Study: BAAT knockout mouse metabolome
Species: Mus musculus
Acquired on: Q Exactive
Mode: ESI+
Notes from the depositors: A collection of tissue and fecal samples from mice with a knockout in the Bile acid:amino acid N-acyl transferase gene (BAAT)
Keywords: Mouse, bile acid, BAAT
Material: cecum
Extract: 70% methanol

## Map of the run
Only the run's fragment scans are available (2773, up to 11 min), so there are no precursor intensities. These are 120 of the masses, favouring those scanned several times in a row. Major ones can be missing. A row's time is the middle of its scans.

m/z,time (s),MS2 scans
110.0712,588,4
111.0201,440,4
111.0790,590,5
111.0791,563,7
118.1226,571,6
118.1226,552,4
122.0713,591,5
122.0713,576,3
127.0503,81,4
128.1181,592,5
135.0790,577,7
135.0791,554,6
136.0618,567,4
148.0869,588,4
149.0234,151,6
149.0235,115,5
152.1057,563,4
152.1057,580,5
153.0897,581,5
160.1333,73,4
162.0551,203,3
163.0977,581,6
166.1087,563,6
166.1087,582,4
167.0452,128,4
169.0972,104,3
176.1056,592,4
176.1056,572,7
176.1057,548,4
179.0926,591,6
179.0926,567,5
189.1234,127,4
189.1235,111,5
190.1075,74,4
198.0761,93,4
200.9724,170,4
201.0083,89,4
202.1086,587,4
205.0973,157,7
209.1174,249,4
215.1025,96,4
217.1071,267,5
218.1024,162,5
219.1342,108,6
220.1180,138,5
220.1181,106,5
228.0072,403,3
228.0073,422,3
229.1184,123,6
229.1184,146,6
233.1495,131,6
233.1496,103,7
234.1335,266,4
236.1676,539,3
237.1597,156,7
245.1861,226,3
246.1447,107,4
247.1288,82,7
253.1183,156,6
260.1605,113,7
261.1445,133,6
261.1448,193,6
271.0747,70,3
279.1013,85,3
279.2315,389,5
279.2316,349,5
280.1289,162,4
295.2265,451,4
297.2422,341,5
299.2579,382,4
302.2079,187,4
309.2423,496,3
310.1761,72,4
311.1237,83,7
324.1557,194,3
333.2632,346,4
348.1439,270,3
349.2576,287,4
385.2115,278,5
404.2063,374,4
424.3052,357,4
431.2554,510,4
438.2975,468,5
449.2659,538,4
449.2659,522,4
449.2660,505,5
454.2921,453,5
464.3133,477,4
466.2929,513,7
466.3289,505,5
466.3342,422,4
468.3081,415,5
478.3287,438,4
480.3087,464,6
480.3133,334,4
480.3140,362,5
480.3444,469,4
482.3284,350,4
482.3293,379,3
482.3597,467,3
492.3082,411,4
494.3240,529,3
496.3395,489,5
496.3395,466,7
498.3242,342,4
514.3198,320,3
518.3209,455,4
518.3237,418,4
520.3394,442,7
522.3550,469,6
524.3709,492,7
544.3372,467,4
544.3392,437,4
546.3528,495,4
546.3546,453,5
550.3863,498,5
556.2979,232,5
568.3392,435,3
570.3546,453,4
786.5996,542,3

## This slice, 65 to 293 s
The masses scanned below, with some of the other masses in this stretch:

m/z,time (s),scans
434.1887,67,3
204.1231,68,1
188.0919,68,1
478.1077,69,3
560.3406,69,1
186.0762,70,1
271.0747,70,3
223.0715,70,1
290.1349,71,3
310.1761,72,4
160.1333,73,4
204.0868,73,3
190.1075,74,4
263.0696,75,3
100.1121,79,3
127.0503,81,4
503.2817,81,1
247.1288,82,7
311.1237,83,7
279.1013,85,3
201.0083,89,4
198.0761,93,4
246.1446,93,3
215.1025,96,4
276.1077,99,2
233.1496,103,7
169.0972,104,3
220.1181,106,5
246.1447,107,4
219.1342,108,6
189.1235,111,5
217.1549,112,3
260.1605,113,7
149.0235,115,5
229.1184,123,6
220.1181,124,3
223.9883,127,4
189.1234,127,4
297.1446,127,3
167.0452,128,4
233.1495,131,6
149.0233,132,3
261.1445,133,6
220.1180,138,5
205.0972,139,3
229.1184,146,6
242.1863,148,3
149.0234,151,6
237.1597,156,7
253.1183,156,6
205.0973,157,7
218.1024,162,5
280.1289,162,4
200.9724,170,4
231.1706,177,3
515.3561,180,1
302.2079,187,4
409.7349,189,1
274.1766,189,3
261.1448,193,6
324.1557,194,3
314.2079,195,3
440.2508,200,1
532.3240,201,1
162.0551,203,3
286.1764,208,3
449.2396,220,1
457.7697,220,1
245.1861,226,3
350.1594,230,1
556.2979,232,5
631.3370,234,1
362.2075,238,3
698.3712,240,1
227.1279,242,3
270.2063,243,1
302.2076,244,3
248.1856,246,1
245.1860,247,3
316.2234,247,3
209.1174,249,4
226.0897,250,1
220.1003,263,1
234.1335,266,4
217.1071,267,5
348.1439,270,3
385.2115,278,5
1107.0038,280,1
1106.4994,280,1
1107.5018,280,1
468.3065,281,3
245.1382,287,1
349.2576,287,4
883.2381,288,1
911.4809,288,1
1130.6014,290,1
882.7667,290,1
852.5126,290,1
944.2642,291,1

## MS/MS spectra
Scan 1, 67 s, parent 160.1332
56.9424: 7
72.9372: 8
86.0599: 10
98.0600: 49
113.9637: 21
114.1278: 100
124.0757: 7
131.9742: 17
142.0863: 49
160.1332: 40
Composition C8H18NO2+; not identified further. Confidence 1.00. Likely class: Carboxylic acids and derivatives.
Annotated peaks:
  86.0599 C4H8NO+ loss of C4H10O
  98.0600 C5H8NO+
  114.1278 C7H16N+ loss of CH2O2
  160.1332 precursor

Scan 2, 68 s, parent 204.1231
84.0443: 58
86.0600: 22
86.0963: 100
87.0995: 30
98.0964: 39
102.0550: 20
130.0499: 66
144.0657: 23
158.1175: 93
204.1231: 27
Composition C9H18NO4+; not identified further. Confidence 1.00. Likely class: Carboxylic acids and derivatives.
Annotated peaks:
  84.0443 C4H6NO+ loss of C5H12O3
  86.0600 C4H8NO+ loss of C5H10O3
  86.0963 C5H12N+ loss of C4H6O4
  98.0964 C6H12N+ loss of C3H6O4
  102.0550 C4H8NO2+ loss of C5H10O2
  130.0499 C5H8NO3+ loss of C4H10O
  144.0657 C6H10NO3+ loss of C3H8O
  158.1175 C8H16NO2+ loss of CH2O2
  204.1231 precursor

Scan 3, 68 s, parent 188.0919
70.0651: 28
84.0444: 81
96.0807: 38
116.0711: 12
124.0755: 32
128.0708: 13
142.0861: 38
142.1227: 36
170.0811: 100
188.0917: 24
Likely formula C8H13NO4 ([M+H]+, ion C8H14NO4+). Confidence 0.81.
Annotated peaks:
  70.0651 C4H8N+ loss of C4H6O4
  84.0444 C4H6NO+ loss of C4H8O3
  96.0807 C6H10N+ loss of C2H4O4
  116.0711 C5H10NO2+ loss of C3H4O2
  124.0755 C7H10NO+ loss of CH2O2 + H2O
  128.0708 C6H10NO2+ loss of C2H4O2
  142.0861 C7H12NO2+ loss of CH2O2
  170.0811 C8H12NO3+ loss of H2O
  188.0917 precursor

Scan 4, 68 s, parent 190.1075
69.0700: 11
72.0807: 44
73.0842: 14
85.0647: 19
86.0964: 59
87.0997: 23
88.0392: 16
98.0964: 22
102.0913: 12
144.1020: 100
Composition C8H16NO4+; not identified further. Confidence 1.00. Likely class: Carboxylic acids and derivatives.
Annotated peaks:
  69.0700 C5H9+ loss of C3H7NO4
  72.0807 C4H10N+ loss of C4H6O4
  85.0647 C5H9O+ loss of C3H7NO3
  86.0964 C5H12N+ loss of C3H4O4
  88.0392 C3H6NO2+ loss of C5H10O2
  98.0964 C6H12N+ loss of C2H4O4
  102.0913 C5H12NO+ loss of C3H4O3
  144.1020 C7H14NO2+ loss of CH2O2

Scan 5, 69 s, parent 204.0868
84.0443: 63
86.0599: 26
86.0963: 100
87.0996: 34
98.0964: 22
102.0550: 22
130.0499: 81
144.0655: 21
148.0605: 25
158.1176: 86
Likely formula C8H13NO5 ([M+H]+, ion C8H14NO5+). Confidence 0.92.
Annotated peaks:
  84.0443 C4H6NO+ loss of C4H8O4
  86.0599 C4H8NO+ loss of C4H6O4
  86.0963 C5H12N+ loss of C3H2O5
  98.0964 C6H12N+ loss of C2H2O5
  102.0550 C4H8NO2+ loss of C4H6O3
  130.0499 C5H8NO3+ loss of C3H6O2
  144.0655 C6H10NO3+ loss of C2H4O2
  148.0605 C5H10NO4+ loss of C3H4O
Possible structures for C8H13NO5 [M+H]+ (probability):
  2-(propanoylamino)pentanedioic acid, CCC(=O)NC(CCC(=O)O)C(=O)O, p=0.24
  none of these, p=0.76

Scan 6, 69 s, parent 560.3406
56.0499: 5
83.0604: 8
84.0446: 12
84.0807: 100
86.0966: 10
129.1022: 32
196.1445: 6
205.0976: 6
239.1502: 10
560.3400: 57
Likely formula C24H45N7O8 ([M+H]+, ion C24H46N7O8+). Confidence 0.95. Likely class: Carboxylic acids and derivatives.
Annotated peaks:
  56.0499 C3H6N+
  83.0604 C4H7N2+
  84.0446 C4H6NO+
  84.0807 C5H10N+
  86.0966 C5H12N+
  129.1022 C6H13N2O+
  196.1445 C10H18N3O+
  205.0976 C11H13N2O2+
  239.1502 C11H19N4O2+
  560.3400 precursor
Possible structures for C24H45N7O8 [M+H]+ (probability):
  CC(C)CC(NC(=O)C(C)NC(=O)C(NC(=O)C(CCC(N)=O)NC(=O)C(N)CCCCN)C(C)O)C(=O)O (in silico), p=0.12
  none of these, p=0.88

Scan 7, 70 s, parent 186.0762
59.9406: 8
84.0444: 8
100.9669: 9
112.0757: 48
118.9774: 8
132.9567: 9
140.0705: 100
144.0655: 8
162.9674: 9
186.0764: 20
Comes out with scan 5, and together they fit one molecule, C8H13NO5, as [M+H]+ there and [M+H-H2O]+ here. The ion is then C8H12NO4+.
Annotated peaks:
  84.0444 C4H6NO+ loss of C4H6O3
  112.0757 C6H10NO+ loss of C2H2O3
  140.0705 C7H10NO2+ loss of CH2O2
  144.0655 C6H10NO3+ loss of C2H2O
  186.0764 precursor
Possible structures for C8H11NO4 [M+H]+ (probability):
  1-(2-oxopropanoyl)pyrrolidine-2-carboxylic acid, CC(=O)C(=O)N1CCCC1C(=O)O, p=0.15
  none of these, p=0.85

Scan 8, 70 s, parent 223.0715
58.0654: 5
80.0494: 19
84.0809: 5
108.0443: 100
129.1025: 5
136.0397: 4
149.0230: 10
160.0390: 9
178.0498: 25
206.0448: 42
Best ion formula, uncertain: C10H11N2O4+. Confidence 0.64.
Annotated peaks:
  80.0494 C5H6N+ loss of C5H5NO4
  108.0443 C6H6NO+ loss of C4H5NO3
  136.0397 C7H6NO2+ loss of C3H5NO2
  149.0230 C8H5O3+ loss of C2H6N2O
  160.0390 C9H6NO2+ loss of CH5NO2
  178.0498 C9H8NO3+ loss of CH3NO
  206.0448 C10H8NO4+ loss of NH3

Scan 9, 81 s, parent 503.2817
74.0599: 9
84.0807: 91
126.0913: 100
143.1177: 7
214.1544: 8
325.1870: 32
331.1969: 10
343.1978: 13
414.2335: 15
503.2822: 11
Candidate ion formulas, none certain: C21H39N6O8+, score 0.11. Low-mass fragments fit 143.1177 C7H15N2O+, 126.0913 C7H12NO+, 84.0807 C5H10N+, 74.0599 C3H8NO+. Commonly read as 84.0807 (lysine or pipecolate immonium), though other structures fit.

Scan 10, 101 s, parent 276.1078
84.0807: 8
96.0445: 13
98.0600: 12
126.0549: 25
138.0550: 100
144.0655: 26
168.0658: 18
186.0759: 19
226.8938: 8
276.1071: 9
Likely N-Acetylmuramic Acid, CC(=O)NC1C(O)OC(CO)C(O)C1OC(C)C(=O)O (C11H19NO8, [M+H-H2O]+). Confidence 0.75. Likely class: Organooxygen compounds.
Annotated peaks:
  84.0807 C5H10N+ loss of C6H8O7
  96.0445 C5H6NO+ loss of C6H12O6
  98.0600 C5H8NO+ loss of C6H10O6
  126.0549 C6H8NO2+ loss of C5H10O5
  138.0550 C7H8NO2+ loss of C4H10O5
  144.0655 C6H10NO3+ loss of C5H8O4
  168.0658 C8H10NO3+ loss of C3H8O4
  186.0759 C8H12NO4+ loss of C3H6O3
  276.1071 precursor
Possible structures (probability):
  N-Acetylmuramic Acid, CC(=O)NC1C(O)OC(CO)C(O)C1OC(C)C(=O)O as [M+H-H2O]+, p=0.75
  CC(O)=NC1C2OCC(O2)C(O)C1OC(C)C(=O)O as [M+H]+, p=0.13
  none of these, p=0.12

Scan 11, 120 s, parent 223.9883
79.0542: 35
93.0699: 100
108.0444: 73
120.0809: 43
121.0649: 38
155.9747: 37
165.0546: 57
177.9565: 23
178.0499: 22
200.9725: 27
Not annotated.

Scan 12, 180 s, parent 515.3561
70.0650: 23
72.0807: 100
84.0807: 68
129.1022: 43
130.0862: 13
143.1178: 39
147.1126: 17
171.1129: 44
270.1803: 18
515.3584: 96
Low-mass fragments fit 171.1129 C8H15N2O2+, 147.1126 C6H15N2O2+, 143.1178 C7H15N2O+, 130.0862 C6H12NO2+, 129.1022 C6H13N2O+, 84.0807 C5H10N+, 72.0807 C4H10N+, 70.0650 C4H8N+. Commonly read as 84.0807 (lysine or pipecolate immonium), 70.0650 (proline immonium), though other structures fit.

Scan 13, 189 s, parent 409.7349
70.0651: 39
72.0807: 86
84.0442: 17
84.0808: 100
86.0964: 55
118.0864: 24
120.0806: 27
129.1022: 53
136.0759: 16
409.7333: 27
Low-mass fragments fit 136.0759 C8H10NO+, 129.1022 C6H13N2O+, 120.0806 C8H10N+, 118.0864 C5H12NO2+, 86.0964 C5H12N+, 84.0808 C5H10N+, 84.0442 C4H6NO+, 72.0807 C4H10N+, 70.0651 C4H8N+. Commonly read as 136.0759 (tyrosine immonium), 120.0806 (phenylalanine immonium), 86.0964 (leucine or isoleucine immonium), though other structures fit.

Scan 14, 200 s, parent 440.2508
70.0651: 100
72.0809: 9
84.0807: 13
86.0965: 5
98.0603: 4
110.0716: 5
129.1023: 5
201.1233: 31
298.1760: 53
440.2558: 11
Best ion formula, uncertain: C20H34N5O6+. Confidence 0.60.
Annotated peaks:
  70.0651 C4H8N+
  72.0809 C4H10N+
  84.0807 C5H10N+
  86.0965 C5H12N+
  98.0603 C5H8NO+
  110.0716 C5H8N3+
  129.1023 C6H13N2O+
  201.1233 C9H17N2O3+
  298.1760 C14H24N3O4+ loss of C6H10N2O2

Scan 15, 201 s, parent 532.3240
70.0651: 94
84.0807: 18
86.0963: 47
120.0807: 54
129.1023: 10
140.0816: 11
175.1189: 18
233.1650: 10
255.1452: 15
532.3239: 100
Composition C26H42N7O5+; not identified further. Confidence 0.99. Likely class: Polypeptides.
Annotated peaks:
  70.0651 C4H8N+
  84.0807 C5H10N+
  86.0963 C5H12N+
  120.0807 C8H10N+
  129.1023 C6H13N2O+
  140.0816 C6H10N3O+
  175.1189 C6H15N4O2+
  233.1650 C14H21N2O+
  255.1452 C11H19N4O3+
  532.3239 precursor

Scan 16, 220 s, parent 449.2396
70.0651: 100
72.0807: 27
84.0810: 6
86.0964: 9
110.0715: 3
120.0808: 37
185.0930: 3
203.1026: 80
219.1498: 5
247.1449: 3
Likely formula C22H32N4O6 ([M+H]+, ion C22H33N4O6+). Confidence 0.99. Likely class: Polypeptides.
Annotated peaks:
  70.0651 C4H8N+
  72.0807 C4H10N+
  84.0810 C5H10N+
  86.0964 C5H12N+
  120.0808 C8H10N+
  203.1026 C8H15N2O4+
  219.1498 C13H19N2O+
Possible structures for C22H32N4O6 [M+H]+ (probability):
  CC(C)C(N)C(=O)NC(Cc1ccccc1)C(=O)N1CCCC1C(=O)NC(CO)C(=O)O (in silico), p=0.21
  none of these, p=0.79

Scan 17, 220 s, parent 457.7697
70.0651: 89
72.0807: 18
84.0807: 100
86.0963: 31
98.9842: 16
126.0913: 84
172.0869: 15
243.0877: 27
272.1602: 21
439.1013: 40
Low-mass fragments fit 172.0869 C10H10N3+, 126.0913 C7H12NO+, 86.0963 C5H12N+, 84.0807 C5H10N+, 72.0807 C4H10N+, 70.0651 C4H8N+. Commonly read as 86.0963 (leucine or isoleucine immonium), 84.0807 (lysine or pipecolate immonium), 70.0651 (proline immonium), though other structures fit.

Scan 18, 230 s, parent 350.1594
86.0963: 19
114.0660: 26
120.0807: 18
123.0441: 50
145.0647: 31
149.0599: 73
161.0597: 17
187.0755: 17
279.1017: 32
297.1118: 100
Composition C18H24NO6+; not identified further. Confidence 0.96.
Annotated peaks:
  123.0441 C7H7O2+
  145.0647 C10H9O+
  149.0599 C9H9O2+
  161.0597 C10H9O2+ loss of C8H15NO4
  187.0755 C12H11O2+ loss of C6H13NO4
  279.1017 C18H15O3+
  297.1118 C18H17O4+ loss of 2 H2O + NH3

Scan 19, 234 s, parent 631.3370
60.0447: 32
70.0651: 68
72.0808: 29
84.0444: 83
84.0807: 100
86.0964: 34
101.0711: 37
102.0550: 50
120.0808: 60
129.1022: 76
Low-mass fragments fit 129.1022 C6H13N2O+, 120.0808 C8H10N+, 102.0550 C4H8NO2+, 101.0711 C4H9N2O+, 86.0964 C5H12N+, 84.0807 C5H10N+, 84.0444 C4H6NO+, 72.0808 C4H10N+, 70.0651 C4H8N+, 60.0447 C2H6NO+. Commonly read as 120.0808 (phenylalanine immonium), 86.0964 (leucine or isoleucine immonium), 84.0807 (lysine or pipecolate immonium), though other structures fit.

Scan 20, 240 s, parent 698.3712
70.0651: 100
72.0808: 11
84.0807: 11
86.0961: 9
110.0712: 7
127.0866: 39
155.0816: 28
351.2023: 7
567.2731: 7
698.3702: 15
Likely formula C31H51N7O11 ([M+H]+, ion C31H52N7O11+). Confidence 0.90. Likely class: Polypeptides.
Annotated peaks:
  70.0651 C4H8N+
  72.0808 C4H10N+
  84.0807 C5H10N+
  86.0961 C5H12N+
  110.0712 C5H8N3+
  127.0866 C6H11N2O+
  155.0816 C7H11N2O2+
  698.3702 precursor
Possible structures for C31H51N7O11 [M+H]+ (probability):
  CCC(C)C(NC(=O)C(CCC(=O)O)NC(=O)C(CO)NC(=O)C(NC(=O)C1CCCN1C(=O)C1CCCN1C(=O)CN)C(C)C)C(=O)O (in silico), p=0.07
  CC(C)CC(NC(=O)C(CCC(=O)O)NC(=O)C(CO)NC(=O)C(NC(=O)C1CCCN1C(=O)C1CCCN1C(=O)CN)C(C)C)C(=O)O (in silico), p=0.06
  none of these, p=0.87

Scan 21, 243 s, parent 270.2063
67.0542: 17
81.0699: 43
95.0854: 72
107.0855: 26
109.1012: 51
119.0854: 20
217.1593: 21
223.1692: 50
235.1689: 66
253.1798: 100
Composition C15H28NO3+; not identified further. Confidence 1.00.
Annotated peaks:
  67.0542 C5H7+
  81.0699 C6H9+ loss of C9H19NO3
  95.0854 C7H11+ loss of C8H17NO3
  107.0855 C8H11+ loss of C7H17NO3
  109.1012 C8H13+ loss of C7H15NO3
  119.0854 C9H11+
  217.1593 C15H21O+ loss of 2 H2O + NH3
  223.1692 C14H23O2+ loss of CH5NO
  235.1689 C15H23O2+ loss of H2O + NH3
  253.1798 C15H25O3+ loss of NH3

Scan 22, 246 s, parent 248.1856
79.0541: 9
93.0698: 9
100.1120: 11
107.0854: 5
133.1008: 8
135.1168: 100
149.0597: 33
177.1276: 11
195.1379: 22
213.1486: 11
Likely formula C12H22O4 ([M+NH4]+, ion C12H26NO4+). Confidence 0.98.
Annotated peaks:
  79.0541 C6H7+
  93.0698 C7H9+
  107.0854 C8H11+
  133.1008 C10H13+
  135.1168 C10H15+
  177.1276 C12H17O+
  195.1379 C12H19O2+ loss of 2 H2O + NH3
  213.1486 C12H21O3+ loss of H2O + NH3

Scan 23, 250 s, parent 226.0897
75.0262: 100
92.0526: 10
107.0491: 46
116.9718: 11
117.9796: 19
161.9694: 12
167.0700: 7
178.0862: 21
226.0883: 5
Likely formula C11H15NO2S ([M+H]+, ion C11H16NO2S+). Confidence 0.98.
Annotated peaks:
  75.0262 C3H7S+ loss of C8H9NO2
  92.0526 C3H10NS+ loss of C8H6O2
  107.0491 C7H7O+ loss of C4H9NOS
  178.0862 C10H12NO2+ loss of CH4S
  226.0883 precursor
Possible structures for C11H15NO2S [M+H]+ (probability):
  CSCCNC(=O)Cc1ccc(O)cc1 (in silico), p=0.22
  none of these, p=0.78

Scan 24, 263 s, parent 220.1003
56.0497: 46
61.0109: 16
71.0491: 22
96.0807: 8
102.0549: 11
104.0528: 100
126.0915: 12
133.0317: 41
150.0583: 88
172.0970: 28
Level 2: Met-C4:0 | C9H17NO3S | [M+H]+ | CCCC(=O)NC(CCSC)C(=O)O.
Annotated peaks:
  56.0497 C3H6N+ loss of C6H12O3S
  61.0109 C2H5S+ loss of C7H13NO3
  71.0491 C4H7O+ loss of C5H11NO2S
  96.0807 C6H10N+ loss of C3H8O3S
  102.0549 C4H8NO2+ loss of C5H10OS
  104.0528 C4H10NS+ loss of C5H8O3
  126.0915 C7H12NO+ loss of C2H6O2S
  133.0317 C5H9O2S+ loss of C4H9NO
  150.0583 C5H12NO2S+ loss of C4H6O
  172.0970 C8H14NO3+ loss of CH4S

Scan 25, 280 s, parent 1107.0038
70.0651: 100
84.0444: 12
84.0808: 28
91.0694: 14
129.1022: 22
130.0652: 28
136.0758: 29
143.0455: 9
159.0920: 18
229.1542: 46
Low-mass fragments fit 159.0920 C10H11N2+, 143.0455 C5H7N2O3+, 136.0758 C8H10NO+, 130.0652 C9H8N+, 129.1022 C6H13N2O+, 84.0808 C5H10N+, 84.0444 C4H6NO+, 70.0651 C4H8N+. Commonly read as 159.0920 (tryptophan immonium), 136.0758 (tyrosine immonium), 130.0652 (indole methylene), though other structures fit.

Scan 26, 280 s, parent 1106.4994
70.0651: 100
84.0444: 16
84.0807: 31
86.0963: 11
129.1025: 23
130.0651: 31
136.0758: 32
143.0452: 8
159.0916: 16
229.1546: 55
Low-mass fragments fit 159.0916 C10H11N2+, 143.0452 C5H7N2O3+, 136.0758 C8H10NO+, 130.0651 C9H8N+, 129.1025 C6H13N2O+, 86.0963 C5H12N+, 84.0807 C5H10N+, 84.0444 C4H6NO+, 70.0651 C4H8N+. Commonly read as 159.0916 (tryptophan immonium), 136.0758 (tyrosine immonium), 130.0651 (indole methylene), though other structures fit.

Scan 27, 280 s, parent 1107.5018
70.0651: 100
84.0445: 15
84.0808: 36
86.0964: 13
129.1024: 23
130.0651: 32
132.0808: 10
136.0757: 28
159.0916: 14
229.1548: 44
Low-mass fragments fit 159.0916 C10H11N2+, 136.0757 C8H10NO+, 132.0808 C9H10N+, 130.0651 C9H8N+, 129.1024 C6H13N2O+, 86.0964 C5H12N+, 84.0808 C5H10N+, 84.0445 C4H6NO+, 70.0651 C4H8N+. Commonly read as 136.0757 (tyrosine immonium), 130.0651 (indole methylene), 84.0808 (lysine or pipecolate immonium), though other structures fit.

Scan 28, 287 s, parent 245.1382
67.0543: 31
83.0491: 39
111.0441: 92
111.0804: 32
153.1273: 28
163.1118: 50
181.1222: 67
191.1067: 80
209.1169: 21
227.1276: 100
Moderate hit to 4-Oxododecanedioic acid, O=C(O)CCCCCCCC(=O)CCC(=O)O; C12H20O5 as [M+H]+. The formula is firmer than the structure. Compound class: Organic acids and derivatives / Keto acids and derivatives.
Annotated peaks:
  83.0491 C5H7O+ loss of C7H14O4
  111.0441 C6H7O2+ loss of C6H14O3
  111.0804 C7H11O+ loss of C5H10O4
  153.1273 C10H17O+ loss of C2H4O4
  163.1118 C11H15O+
  181.1222 C11H17O2+ loss of CH2O2 + H2O
  191.1067 C12H15O2+ loss of 3 H2O
  209.1169 C12H17O3+ loss of 2 H2O
  227.1276 C12H19O4+ loss of H2O

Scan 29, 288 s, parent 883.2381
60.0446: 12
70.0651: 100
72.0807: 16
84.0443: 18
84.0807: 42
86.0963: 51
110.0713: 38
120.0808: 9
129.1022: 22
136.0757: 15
Low-mass fragments fit 136.0757 C8H10NO+, 129.1022 C6H13N2O+, 120.0808 C8H10N+, 110.0713 C5H8N3+, 86.0963 C5H12N+, 84.0807 C5H10N+, 84.0443 C4H6NO+, 72.0807 C4H10N+, 70.0651 C4H8N+, 60.0446 C2H6NO+. Commonly read as 110.0713 (histidine immonium), 86.0963 (leucine or isoleucine immonium), 84.0807 (lysine or pipecolate immonium), though other structures fit.

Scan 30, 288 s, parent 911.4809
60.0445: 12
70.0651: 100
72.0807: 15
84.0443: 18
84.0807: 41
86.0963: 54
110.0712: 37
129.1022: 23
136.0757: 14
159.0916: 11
Low-mass fragments fit 159.0916 C10H11N2+, 136.0757 C8H10NO+, 129.1022 C6H13N2O+, 110.0712 C5H8N3+, 86.0963 C5H12N+, 84.0807 C5H10N+, 84.0443 C4H6NO+, 72.0807 C4H10N+, 70.0651 C4H8N+, 60.0445 C2H6NO+. Commonly read as 110.0712 (histidine immonium), 86.0963 (leucine or isoleucine immonium), 84.0807 (lysine or pipecolate immonium), though other structures fit.

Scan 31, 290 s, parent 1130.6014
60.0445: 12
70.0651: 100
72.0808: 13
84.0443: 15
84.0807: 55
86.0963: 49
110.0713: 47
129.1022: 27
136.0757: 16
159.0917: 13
Low-mass fragments fit 159.0917 C10H11N2+, 136.0757 C8H10NO+, 129.1022 C6H13N2O+, 110.0713 C5H8N3+, 86.0963 C5H12N+, 84.0807 C5H10N+, 84.0443 C4H6NO+, 72.0808 C4H10N+, 70.0651 C4H8N+, 60.0445 C2H6NO+. Commonly read as 136.0757 (tyrosine immonium), 110.0713 (histidine immonium), 86.0963 (leucine or isoleucine immonium), though other structures fit.

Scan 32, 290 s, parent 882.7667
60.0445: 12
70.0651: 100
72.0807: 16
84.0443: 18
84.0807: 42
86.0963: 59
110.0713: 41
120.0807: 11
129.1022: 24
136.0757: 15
Low-mass fragments fit 136.0757 C8H10NO+, 129.1022 C6H13N2O+, 120.0807 C8H10N+, 110.0713 C5H8N3+, 86.0963 C5H12N+, 84.0807 C5H10N+, 84.0443 C4H6NO+, 72.0807 C4H10N+, 70.0651 C4H8N+, 60.0445 C2H6NO+. Commonly read as 136.0757 (tyrosine immonium), 110.0713 (histidine immonium), 86.0963 (leucine or isoleucine immonium), though other structures fit.

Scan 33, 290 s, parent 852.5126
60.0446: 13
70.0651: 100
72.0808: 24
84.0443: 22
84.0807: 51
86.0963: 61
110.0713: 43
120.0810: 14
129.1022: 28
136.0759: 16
Low-mass fragments fit 136.0759 C8H10NO+, 129.1022 C6H13N2O+, 120.0810 C8H10N+, 110.0713 C5H8N3+, 86.0963 C5H12N+, 84.0807 C5H10N+, 84.0443 C4H6NO+, 72.0808 C4H10N+, 70.0651 C4H8N+, 60.0446 C2H6NO+. Commonly read as 136.0759 (tyrosine immonium), 110.0713 (histidine immonium), 86.0963 (leucine or isoleucine immonium), though other structures fit.

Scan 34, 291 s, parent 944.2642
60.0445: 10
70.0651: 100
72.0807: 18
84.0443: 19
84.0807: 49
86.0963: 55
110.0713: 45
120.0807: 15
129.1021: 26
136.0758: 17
Low-mass fragments fit 136.0758 C8H10NO+, 129.1021 C6H13N2O+, 120.0807 C8H10N+, 110.0713 C5H8N3+, 86.0963 C5H12N+, 84.0807 C5H10N+, 84.0443 C4H6NO+, 72.0807 C4H10N+, 70.0651 C4H8N+, 60.0445 C2H6NO+. Commonly read as 136.0758 (tyrosine immonium), 110.0713 (histidine immonium), 86.0963 (leucine or isoleucine immonium), though other structures fit.

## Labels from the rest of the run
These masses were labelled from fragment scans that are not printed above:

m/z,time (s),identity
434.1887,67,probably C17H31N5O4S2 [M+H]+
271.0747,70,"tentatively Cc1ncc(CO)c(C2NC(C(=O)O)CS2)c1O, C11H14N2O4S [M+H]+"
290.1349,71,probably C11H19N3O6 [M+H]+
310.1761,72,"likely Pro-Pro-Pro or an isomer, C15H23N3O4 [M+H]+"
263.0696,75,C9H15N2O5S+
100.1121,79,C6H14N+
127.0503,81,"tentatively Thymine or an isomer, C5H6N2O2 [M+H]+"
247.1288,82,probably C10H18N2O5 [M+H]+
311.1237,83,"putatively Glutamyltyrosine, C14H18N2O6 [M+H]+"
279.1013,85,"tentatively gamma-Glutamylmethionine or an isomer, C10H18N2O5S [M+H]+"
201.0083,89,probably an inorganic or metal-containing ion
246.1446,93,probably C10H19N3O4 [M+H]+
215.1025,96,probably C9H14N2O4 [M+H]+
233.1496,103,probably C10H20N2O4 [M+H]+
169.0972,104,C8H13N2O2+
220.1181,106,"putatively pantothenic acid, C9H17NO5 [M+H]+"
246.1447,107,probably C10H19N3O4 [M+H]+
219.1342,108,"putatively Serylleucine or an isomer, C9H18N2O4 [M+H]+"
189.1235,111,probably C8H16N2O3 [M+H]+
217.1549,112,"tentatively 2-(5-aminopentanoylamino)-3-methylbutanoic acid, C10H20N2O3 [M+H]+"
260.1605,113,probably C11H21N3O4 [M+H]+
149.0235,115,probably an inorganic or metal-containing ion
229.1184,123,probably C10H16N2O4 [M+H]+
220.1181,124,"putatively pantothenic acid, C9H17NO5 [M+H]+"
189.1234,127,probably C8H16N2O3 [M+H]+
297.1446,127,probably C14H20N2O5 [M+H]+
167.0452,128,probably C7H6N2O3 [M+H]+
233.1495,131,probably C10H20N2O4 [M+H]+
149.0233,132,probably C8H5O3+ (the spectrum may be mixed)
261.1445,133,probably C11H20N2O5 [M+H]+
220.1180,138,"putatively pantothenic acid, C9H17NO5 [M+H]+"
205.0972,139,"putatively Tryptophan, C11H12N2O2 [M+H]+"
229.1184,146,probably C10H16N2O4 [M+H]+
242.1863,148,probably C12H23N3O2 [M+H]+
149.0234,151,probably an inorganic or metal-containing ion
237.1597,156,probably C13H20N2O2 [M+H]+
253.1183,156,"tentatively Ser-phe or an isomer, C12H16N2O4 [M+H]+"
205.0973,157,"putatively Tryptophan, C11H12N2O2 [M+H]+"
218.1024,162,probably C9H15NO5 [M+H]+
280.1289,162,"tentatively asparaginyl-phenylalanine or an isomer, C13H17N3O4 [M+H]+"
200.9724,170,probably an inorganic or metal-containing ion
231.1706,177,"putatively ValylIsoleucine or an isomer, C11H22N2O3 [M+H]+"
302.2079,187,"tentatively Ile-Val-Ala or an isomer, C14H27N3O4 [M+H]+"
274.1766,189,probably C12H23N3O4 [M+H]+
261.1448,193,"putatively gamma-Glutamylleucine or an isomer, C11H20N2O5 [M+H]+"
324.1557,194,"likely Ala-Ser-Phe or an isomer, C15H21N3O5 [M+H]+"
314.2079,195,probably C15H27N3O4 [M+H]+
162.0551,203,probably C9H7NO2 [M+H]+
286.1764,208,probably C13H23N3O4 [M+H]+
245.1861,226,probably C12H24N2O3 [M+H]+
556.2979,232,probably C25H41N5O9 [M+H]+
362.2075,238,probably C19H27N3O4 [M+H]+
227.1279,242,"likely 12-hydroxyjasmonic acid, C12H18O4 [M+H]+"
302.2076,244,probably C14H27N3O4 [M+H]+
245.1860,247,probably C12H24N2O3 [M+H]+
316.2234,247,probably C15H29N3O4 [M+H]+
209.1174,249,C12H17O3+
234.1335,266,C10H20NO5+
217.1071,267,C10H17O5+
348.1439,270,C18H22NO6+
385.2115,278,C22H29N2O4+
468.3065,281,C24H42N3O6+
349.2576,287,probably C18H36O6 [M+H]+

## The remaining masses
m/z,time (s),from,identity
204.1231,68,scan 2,C9H18NO4+
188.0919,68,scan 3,probably C8H13NO4 [M+H]+
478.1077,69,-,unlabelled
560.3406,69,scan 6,probably C24H45N7O8 [M+H]+
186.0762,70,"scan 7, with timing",probably [M+H-H2O]+ of the molecule that gives 204.0868 (C8H13NO5)
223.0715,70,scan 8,tentatively C10H11N2O4+
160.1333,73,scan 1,C8H18NO2+
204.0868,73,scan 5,probably C8H13NO5 [M+H]+
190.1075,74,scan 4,C8H16NO4+
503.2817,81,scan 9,unlabelled
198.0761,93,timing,probably [M+H-NH3]+ of the molecule that gives 215.1025 (C9H14N2O4)
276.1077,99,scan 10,"likely N-Acetylmuramic Acid, C11H19NO8 [M+H-H2O]+"
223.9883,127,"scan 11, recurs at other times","unlabelled (perhaps background, or a peak's tail)"
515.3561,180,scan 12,unlabelled
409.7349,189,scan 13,unlabelled
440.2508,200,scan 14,tentatively C20H34N5O6+
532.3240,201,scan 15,C26H42N7O5+
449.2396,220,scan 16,probably C22H32N4O6 [M+H]+
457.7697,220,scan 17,unlabelled
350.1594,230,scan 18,C18H24NO6+
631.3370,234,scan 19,unlabelled
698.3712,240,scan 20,probably C31H51N7O11 [M+H]+
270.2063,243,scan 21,C15H28NO3+
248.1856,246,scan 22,probably C12H22O4 [M+NH4]+
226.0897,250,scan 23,probably C11H15NO2S [M+H]+
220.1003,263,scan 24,"putatively Met-C4:0, C9H17NO3S [M+H]+"
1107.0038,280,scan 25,unlabelled
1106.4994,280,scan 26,unlabelled
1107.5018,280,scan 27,unlabelled
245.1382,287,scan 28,"tentatively 4-Oxododecanedioic acid or an isomer, C12H20O5 [M+H]+"
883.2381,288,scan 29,unlabelled
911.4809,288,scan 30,unlabelled
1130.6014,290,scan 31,unlabelled
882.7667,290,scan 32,unlabelled
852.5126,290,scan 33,unlabelled
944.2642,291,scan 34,unlabelled

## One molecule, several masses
- At 73 s, 2 masses probably come from one molecule, C8H13NO5: 204.0868 [M+H]+ and 186.0762 [M+H-H2O]+.
- At 96 s, 2 masses probably come from one molecule, C9H14N2O4: 215.1025 [M+H]+ and 198.0761 [M+H-NH3]+.